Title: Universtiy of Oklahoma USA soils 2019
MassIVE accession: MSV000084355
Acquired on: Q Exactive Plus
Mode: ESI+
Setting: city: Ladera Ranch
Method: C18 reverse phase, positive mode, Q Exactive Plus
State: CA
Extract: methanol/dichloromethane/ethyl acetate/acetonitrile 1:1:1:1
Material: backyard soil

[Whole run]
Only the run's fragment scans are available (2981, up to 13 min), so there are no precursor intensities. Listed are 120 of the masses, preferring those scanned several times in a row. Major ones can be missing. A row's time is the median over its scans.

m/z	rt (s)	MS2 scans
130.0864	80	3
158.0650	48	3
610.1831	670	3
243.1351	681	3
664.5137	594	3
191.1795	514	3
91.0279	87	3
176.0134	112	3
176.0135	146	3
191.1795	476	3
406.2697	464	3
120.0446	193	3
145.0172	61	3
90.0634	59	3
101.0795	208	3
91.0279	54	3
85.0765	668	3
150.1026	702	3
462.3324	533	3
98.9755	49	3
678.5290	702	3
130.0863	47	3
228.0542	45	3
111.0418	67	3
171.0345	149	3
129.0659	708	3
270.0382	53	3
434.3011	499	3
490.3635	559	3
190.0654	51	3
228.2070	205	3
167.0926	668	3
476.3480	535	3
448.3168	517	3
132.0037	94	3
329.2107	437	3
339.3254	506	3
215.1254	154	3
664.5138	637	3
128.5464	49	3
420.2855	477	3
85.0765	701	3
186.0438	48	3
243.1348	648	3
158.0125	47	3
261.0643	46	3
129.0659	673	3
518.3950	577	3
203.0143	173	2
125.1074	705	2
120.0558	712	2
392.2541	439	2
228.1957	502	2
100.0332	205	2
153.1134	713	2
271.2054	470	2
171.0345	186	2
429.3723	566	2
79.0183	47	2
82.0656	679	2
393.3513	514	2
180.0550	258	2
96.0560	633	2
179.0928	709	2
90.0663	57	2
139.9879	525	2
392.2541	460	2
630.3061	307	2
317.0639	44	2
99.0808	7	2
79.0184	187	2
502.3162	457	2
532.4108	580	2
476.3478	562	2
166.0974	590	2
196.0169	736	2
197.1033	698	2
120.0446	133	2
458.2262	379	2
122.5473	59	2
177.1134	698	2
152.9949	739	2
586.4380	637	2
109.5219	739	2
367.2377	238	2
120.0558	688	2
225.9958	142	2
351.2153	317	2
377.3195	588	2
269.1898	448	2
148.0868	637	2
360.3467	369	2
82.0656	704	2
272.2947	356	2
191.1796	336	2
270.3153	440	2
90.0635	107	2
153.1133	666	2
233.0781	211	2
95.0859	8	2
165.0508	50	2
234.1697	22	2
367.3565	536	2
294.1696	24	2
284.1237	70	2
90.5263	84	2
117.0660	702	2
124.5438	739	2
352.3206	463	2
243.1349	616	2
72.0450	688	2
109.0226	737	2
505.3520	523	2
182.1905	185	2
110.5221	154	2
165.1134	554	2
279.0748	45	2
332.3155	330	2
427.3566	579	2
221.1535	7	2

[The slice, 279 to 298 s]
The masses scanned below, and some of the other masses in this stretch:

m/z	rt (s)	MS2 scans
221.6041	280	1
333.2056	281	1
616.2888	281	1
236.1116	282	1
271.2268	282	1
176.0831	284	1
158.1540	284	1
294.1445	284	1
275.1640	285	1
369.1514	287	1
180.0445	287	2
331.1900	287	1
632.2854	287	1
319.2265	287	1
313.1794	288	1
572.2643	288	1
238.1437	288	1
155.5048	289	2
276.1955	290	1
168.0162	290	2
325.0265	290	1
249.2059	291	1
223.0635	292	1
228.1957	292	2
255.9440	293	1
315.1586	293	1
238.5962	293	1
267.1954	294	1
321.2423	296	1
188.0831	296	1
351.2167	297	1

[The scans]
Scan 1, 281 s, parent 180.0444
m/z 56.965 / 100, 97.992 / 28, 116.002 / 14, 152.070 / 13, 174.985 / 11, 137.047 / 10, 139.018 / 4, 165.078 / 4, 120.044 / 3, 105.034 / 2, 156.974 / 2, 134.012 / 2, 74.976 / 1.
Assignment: Probably not a sample metabolite as such: calcium adduct ion, CaC6H10N3O+.

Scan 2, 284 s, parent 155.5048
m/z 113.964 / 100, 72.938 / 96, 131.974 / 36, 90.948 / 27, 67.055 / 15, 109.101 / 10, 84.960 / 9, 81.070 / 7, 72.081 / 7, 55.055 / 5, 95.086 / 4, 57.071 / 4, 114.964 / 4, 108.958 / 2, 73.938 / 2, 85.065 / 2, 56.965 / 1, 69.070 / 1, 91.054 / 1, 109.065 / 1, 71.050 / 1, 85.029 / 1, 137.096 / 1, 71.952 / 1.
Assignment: Likely inorganic or metal-containing ion.

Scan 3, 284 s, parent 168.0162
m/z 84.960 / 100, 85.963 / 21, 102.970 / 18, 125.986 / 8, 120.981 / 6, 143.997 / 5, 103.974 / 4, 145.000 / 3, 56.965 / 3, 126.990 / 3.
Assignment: Likely inorganic or metal-containing ion.

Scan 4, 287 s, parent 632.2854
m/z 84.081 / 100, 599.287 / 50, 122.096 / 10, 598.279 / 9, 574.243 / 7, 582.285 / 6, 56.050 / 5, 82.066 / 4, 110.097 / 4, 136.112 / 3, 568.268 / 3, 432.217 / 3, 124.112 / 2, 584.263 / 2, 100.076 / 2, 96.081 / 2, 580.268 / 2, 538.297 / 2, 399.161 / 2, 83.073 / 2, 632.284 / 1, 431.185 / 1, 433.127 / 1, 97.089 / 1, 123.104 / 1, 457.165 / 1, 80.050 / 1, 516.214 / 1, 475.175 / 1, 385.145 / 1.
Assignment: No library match. Candidate ion formulas, none certain: C36H42NO9+ 0.45. Low-mass fragments fit 122.096 C8H12N+, 84.081 C5H10N+.

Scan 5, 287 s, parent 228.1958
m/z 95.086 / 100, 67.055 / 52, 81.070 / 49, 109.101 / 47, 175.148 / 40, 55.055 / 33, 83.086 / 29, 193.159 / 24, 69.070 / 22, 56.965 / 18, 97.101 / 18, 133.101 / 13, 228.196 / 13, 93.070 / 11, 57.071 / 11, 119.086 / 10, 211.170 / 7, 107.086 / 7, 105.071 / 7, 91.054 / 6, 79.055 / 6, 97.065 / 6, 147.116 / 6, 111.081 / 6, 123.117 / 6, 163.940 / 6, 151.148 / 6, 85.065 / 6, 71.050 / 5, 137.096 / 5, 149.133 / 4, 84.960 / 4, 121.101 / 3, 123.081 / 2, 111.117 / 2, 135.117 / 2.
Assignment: The ion is C13H26NO2+.
Peak formulas, by exact mass: 55.055 C4H7+; 57.071 C4H9+; 67.055 C5H7+; 69.070 C5H9+; 71.050 C4H7O+; 79.055 C6H7+; 81.070 C6H9+; 83.086 C6H11+; 85.065 C5H9O+; 91.054 C7H7+; 93.070 C7H9+; 95.086 C7H11+; 97.065 C6H9O+; 97.101 C7H13+; 105.071 C8H9+; 107.086 C8H11+; 109.101 C8H13+; 111.081 C7H11O+; 119.086 C9H11+; 123.117 C9H15+; 133.101 C10H13+; 147.116 C11H15+; 149.133 C11H17+; 151.148 C11H19+ (loss of C2H7NO2); 175.148 C13H19+ (loss of 2 H2O + NH3); 193.159 C13H21O+ (loss of H2O + NH3); 211.170 C13H23O2+ (loss of NH3); 228.196 C13H26NO2+ (precursor)

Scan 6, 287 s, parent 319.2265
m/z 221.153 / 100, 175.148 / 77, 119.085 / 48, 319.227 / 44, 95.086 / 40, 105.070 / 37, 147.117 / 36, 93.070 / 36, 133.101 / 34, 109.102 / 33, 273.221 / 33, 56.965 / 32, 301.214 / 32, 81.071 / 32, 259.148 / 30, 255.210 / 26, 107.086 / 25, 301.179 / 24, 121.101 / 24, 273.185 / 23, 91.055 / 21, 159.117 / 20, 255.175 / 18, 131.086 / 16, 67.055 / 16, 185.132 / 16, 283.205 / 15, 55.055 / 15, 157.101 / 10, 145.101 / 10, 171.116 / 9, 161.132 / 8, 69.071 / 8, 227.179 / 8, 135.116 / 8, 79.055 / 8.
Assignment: The ion is C20H31O3+.
Peak formulas, by exact mass: 55.055 C4H7+; 67.055 C5H7+; 69.071 C5H9+; 79.055 C6H7+; 81.071 C6H9+; 91.055 C7H7+; 93.070 C7H9+; 95.086 C7H11+; 105.070 C8H9+; 107.086 C8H11+; 109.102 C8H13+; 119.085 C9H11+; 121.101 C9H13+; 131.086 C10H11+; 133.101 C10H13+; 135.116 C10H15+; 145.101 C11H13+; 147.117 C11H15+; 157.101 C12H13+; 159.117 C12H15+; 161.132 C12H17+; 171.116 C13H15+; 175.148 C13H19+; 185.132 C14H17+; 221.153 C14H21O2+ (loss of C6H10O); 227.179 C17H23+ (loss of C3H8O3); 255.175 C18H23O+; 273.185 C18H25O2+ (loss of C2H6O); 273.221 C19H29O+ (loss of CH2O2); 283.205 C20H27O+ (loss of 2 H2O); 319.227 C20H31O3+ (precursor)

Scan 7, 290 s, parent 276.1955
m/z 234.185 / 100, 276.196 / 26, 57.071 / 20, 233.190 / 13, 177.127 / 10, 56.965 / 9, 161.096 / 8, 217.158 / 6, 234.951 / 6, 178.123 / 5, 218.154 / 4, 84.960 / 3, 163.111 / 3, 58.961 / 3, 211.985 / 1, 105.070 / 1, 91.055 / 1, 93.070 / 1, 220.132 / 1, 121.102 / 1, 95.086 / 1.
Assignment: The ion is C17H26NO2+.
Possible structures for C17H25NO2 [M+H]+ (probability): CC(C)(C)c1cc(C2CC(=O)N2)cc(C(C)(C)C)c1O (in silico) 10%; 3-(3,5-ditert-butyl-2-hydroxyphenyl)prop-2-enamide, CC(C)(C)c1cc(C=CC(N)=O)c(O)c(C(C)(C)C)c1 3%; other 87%
Peak formulas, by exact mass: 57.071 C4H9+; 161.096 C11H13O+; 177.127 C12H17O+ (loss of C5H9NO); 178.123 C11H16NO+ (loss of C6H10O); 217.158 C15H21O+ (loss of C2H5NO); 233.190 C16H25O+ (loss of HNCO); 234.185 C15H24NO+ (loss of C2H2O); 276.196 C17H26NO2+ (precursor)

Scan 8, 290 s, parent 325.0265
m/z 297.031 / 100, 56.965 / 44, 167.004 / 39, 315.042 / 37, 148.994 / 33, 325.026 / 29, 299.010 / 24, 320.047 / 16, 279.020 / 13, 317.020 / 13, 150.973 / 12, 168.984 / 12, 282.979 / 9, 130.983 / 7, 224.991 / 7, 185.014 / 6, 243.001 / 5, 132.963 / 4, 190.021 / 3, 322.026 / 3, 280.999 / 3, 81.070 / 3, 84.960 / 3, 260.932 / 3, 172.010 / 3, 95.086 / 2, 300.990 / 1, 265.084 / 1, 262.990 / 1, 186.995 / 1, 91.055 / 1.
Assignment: Probably not a sample metabolite as such: calcium adduct ion, CaC9H17O8S+.

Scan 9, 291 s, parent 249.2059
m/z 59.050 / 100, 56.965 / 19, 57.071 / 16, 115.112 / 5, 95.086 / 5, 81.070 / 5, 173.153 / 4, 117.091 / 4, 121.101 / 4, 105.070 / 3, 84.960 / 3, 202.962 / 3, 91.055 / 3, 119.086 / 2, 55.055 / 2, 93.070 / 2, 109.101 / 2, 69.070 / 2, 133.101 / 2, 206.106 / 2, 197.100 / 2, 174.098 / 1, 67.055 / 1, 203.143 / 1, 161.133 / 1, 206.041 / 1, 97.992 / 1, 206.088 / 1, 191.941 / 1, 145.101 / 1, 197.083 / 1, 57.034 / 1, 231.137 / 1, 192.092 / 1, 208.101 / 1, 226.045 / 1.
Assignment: Likely formula C13H28O4 ([M+H]+, ion C13H29O4+). Class: Organooxygen compounds.
Possible structures for C13H28O4 [M+H]+ (probability): 2-[2-(2-butoxypropoxy)propoxy]propan-1-ol, CCCCOC(C)COC(C)COC(C)CO 6%; 3-[3-(3-butoxypropoxy)propoxy]propan-1-ol, CCCCOCCCOCCCOCCCO 6%; other 88%
Peak formulas, by exact mass: 57.071 C4H9+; 59.050 C3H7O+; 81.070 C6H9+; 95.086 C7H11+; 115.112 C7H15O+

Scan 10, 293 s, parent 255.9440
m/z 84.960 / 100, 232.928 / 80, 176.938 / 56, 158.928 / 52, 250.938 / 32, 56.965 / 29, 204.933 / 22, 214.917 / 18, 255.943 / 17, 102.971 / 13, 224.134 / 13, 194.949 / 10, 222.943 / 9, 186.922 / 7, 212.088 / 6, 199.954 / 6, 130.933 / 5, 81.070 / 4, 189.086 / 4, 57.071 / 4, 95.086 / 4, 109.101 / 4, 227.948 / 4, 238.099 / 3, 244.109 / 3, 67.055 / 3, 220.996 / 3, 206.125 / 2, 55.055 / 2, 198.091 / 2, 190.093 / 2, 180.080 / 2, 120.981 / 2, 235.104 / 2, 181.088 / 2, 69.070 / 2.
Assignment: Likely inorganic or metal-containing ion.

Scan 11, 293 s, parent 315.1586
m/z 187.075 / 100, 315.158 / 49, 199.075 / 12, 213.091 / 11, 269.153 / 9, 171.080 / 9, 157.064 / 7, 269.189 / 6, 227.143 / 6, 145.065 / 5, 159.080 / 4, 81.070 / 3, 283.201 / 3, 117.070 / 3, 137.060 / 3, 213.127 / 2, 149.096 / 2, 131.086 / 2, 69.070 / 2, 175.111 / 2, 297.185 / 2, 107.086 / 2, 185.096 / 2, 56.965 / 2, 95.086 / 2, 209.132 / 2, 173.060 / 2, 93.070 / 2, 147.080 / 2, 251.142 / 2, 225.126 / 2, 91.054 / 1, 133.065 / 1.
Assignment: The ion is C19H23O4+. Class: Prenol lipids.
Peak formulas, by exact mass: 145.065 C10H9O+; 157.064 C11H9O+; 171.080 C12H11O+; 187.075 C12H11O2+; 199.075 C13H11O2+; 213.091 C14H13O2+; 227.143 C16H19O+ (loss of C3H4O3); 269.153 C18H21O2+ (loss of CH2O2); 315.158 C19H23O4+ (precursor)

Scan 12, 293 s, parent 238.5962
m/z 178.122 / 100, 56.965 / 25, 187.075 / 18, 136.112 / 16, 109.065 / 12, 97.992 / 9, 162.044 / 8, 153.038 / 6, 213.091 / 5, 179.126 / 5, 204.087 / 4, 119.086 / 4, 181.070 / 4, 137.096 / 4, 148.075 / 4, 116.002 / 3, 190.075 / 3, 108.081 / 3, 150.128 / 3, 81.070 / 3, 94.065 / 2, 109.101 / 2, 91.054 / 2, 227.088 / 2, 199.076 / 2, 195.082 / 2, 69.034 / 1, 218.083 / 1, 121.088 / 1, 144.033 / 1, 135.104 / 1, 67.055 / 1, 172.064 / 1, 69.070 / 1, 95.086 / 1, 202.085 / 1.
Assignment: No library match. No confident formula.

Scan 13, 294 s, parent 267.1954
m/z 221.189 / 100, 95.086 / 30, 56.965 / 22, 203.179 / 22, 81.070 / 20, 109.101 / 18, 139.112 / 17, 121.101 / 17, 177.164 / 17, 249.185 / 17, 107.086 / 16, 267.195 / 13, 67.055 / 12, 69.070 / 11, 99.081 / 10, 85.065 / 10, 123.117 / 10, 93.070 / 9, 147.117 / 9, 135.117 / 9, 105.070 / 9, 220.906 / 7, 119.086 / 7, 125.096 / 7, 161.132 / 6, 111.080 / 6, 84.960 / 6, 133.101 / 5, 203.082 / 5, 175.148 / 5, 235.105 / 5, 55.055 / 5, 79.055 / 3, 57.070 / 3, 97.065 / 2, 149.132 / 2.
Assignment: Likely formula C16H26O3 ([M+H]+, ion C16H27O3+).
Possible structures for C16H26O3 [M+H]+ (probability): CC1(OC=O)CCCC2(C)C1CCC1(C)OCCC12 36%; CC12CCC3C(C)(C(=O)O)CCCC3(C)C1CCO2 (in silico) 5%; CC1(C)CCCC2(C)C1CCC(C)(OC=O)C2C=O 4%; other 55%
Peak formulas, by exact mass: 55.055 C4H7+; 67.055 C5H7+; 69.070 C5H9+; 81.070 C6H9+; 85.065 C5H9O+; 93.070 C7H9+; 95.086 C7H11+; 99.081 C6H11O+; 105.070 C8H9+; 107.086 C8H11+; 109.101 C8H13+; 111.080 C7H11O+; 119.086 C9H11+; 121.101 C9H13+; 123.117 C9H15+; 125.096 C8H13O+; 133.101 C10H13+; 135.117 C10H15+; 139.112 C9H15O+; 147.117 C11H15+; 161.132 C12H17+; 175.148 C13H19+ (loss of C3H8O3); 177.164 C13H21+ (loss of C3H6O3); 203.179 C15H23+ (loss of CH2O2 + H2O); 221.189 C15H25O+ (loss of CH2O2); 249.185 C16H25O2+ (loss of H2O); 267.195 C16H27O3+ (precursor)

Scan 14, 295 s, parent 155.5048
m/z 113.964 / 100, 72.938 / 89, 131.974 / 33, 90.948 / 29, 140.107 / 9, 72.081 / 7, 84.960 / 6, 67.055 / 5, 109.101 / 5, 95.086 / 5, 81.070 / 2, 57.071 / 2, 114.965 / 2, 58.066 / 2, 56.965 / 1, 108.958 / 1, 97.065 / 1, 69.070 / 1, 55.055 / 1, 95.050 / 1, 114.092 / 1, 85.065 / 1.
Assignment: Likely inorganic or metal-containing ion.

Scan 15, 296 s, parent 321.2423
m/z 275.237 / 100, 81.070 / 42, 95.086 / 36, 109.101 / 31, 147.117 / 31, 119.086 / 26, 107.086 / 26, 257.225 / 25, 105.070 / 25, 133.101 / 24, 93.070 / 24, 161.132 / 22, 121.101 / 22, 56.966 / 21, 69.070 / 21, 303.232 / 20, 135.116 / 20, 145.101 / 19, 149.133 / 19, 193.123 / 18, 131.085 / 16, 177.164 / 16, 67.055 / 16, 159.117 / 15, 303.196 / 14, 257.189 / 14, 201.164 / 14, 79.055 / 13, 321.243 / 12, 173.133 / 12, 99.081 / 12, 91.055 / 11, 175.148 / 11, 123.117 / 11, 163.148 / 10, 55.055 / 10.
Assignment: The ion is C20H33O3+.
Peak formulas, by exact mass: 55.055 C4H7+; 67.055 C5H7+; 69.070 C5H9+; 79.055 C6H7+; 81.070 C6H9+; 91.055 C7H7+; 93.070 C7H9+; 95.086 C7H11+; 99.081 C6H11O+; 105.070 C8H9+; 107.086 C8H11+; 109.101 C8H13+; 119.086 C9H11+; 121.101 C9H13+; 123.117 C9H15+; 131.085 C10H11+; 133.101 C10H13+; 135.116 C10H15+; 145.101 C11H13+; 147.117 C11H15+; 149.133 C11H17+; 159.117 C12H15+; 161.132 C12H17+; 163.148 C12H19+; 173.133 C13H17+; 175.148 C13H19+; 177.164 C13H21+; 193.123 C12H17O2+; 201.164 C15H21+; 275.237 C19H31O+ (loss of CH2O2); 303.232 C20H31O2+ (loss of H2O); 321.243 C20H33O3+ (precursor)

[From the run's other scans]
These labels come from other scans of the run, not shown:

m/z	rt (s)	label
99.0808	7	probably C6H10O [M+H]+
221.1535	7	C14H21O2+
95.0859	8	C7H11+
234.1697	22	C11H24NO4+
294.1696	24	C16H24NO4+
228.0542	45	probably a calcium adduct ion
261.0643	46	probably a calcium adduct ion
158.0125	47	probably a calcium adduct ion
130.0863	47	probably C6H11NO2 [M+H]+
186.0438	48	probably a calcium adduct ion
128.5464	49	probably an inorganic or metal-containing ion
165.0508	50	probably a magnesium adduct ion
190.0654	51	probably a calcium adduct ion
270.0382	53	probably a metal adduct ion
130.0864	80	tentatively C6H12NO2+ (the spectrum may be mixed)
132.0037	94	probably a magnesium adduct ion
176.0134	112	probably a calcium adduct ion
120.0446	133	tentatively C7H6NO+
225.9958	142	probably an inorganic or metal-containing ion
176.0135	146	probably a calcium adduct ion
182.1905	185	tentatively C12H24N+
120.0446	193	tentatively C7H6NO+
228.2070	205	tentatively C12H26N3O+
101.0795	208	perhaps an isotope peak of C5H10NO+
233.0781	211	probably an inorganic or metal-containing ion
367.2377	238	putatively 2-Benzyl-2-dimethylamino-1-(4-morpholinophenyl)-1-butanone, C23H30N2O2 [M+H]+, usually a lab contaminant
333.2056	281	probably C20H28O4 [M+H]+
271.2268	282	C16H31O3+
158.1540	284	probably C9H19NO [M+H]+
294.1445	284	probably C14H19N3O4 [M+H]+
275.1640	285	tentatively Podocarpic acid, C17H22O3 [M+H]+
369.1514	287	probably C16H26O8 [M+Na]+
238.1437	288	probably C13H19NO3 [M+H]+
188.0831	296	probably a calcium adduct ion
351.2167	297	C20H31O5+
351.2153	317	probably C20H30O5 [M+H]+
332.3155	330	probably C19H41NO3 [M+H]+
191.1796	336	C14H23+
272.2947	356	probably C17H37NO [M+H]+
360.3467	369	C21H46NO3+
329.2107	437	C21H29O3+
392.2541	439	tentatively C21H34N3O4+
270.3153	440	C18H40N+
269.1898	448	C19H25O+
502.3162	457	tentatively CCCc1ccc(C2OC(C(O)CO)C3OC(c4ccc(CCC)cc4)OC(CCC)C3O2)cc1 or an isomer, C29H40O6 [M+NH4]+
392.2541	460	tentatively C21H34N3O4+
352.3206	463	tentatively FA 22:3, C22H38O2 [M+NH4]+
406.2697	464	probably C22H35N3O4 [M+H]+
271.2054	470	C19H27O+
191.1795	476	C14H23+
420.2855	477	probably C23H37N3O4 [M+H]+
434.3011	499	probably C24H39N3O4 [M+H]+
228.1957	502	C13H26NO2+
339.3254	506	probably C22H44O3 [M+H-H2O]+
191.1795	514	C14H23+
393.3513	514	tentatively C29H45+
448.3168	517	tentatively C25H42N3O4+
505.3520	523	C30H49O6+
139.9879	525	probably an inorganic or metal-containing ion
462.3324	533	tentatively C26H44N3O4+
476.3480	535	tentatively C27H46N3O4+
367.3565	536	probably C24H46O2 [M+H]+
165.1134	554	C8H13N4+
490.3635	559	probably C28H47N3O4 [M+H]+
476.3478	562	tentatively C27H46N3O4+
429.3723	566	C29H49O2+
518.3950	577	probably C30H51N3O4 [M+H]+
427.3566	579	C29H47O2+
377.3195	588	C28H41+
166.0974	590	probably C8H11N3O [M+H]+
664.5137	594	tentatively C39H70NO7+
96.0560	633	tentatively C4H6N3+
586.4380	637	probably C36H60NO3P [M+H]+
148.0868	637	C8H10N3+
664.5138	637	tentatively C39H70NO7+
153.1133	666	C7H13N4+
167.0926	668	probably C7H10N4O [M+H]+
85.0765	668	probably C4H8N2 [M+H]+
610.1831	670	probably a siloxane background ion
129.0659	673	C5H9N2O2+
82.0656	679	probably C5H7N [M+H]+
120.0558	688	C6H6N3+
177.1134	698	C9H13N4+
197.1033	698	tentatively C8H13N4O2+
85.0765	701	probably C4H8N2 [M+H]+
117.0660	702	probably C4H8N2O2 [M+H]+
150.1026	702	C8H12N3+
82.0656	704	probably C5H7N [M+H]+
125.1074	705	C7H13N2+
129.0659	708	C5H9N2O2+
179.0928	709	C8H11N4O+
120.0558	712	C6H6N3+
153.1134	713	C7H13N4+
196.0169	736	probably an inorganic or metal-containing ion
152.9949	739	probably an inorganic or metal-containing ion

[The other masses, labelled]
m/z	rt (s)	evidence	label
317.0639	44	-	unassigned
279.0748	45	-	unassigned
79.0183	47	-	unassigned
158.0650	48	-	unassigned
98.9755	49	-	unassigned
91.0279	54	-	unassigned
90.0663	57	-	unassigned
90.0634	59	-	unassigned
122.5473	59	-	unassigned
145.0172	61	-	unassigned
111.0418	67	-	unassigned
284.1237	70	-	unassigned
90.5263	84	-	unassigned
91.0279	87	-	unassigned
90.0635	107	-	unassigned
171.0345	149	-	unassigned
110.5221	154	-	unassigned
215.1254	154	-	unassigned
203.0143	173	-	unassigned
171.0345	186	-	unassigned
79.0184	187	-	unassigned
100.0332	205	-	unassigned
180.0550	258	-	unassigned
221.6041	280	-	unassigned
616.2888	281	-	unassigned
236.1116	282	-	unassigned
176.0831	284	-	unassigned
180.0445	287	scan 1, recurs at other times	probably a calcium adduct ion (perhaps background, or a peak's tail)
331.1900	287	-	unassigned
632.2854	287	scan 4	unassigned
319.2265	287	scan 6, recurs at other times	C20H31O3+ (perhaps background, or a peak's tail)
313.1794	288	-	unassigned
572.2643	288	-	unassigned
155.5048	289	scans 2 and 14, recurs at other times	probably an inorganic or metal-containing ion (perhaps background, or a peak's tail)
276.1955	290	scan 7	C17H26NO2+
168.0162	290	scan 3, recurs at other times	probably an inorganic or metal-containing ion (perhaps background, or a peak's tail)
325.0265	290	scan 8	probably a calcium adduct ion
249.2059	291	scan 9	probably C13H28O4 [M+H]+
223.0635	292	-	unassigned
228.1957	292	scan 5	C13H26NO2+
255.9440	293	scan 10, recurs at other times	probably an inorganic or metal-containing ion (perhaps background, or a peak's tail)
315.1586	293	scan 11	C19H23O4+
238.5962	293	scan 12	unassigned
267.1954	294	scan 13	probably C16H26O3 [M+H]+
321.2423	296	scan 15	C20H33O3+
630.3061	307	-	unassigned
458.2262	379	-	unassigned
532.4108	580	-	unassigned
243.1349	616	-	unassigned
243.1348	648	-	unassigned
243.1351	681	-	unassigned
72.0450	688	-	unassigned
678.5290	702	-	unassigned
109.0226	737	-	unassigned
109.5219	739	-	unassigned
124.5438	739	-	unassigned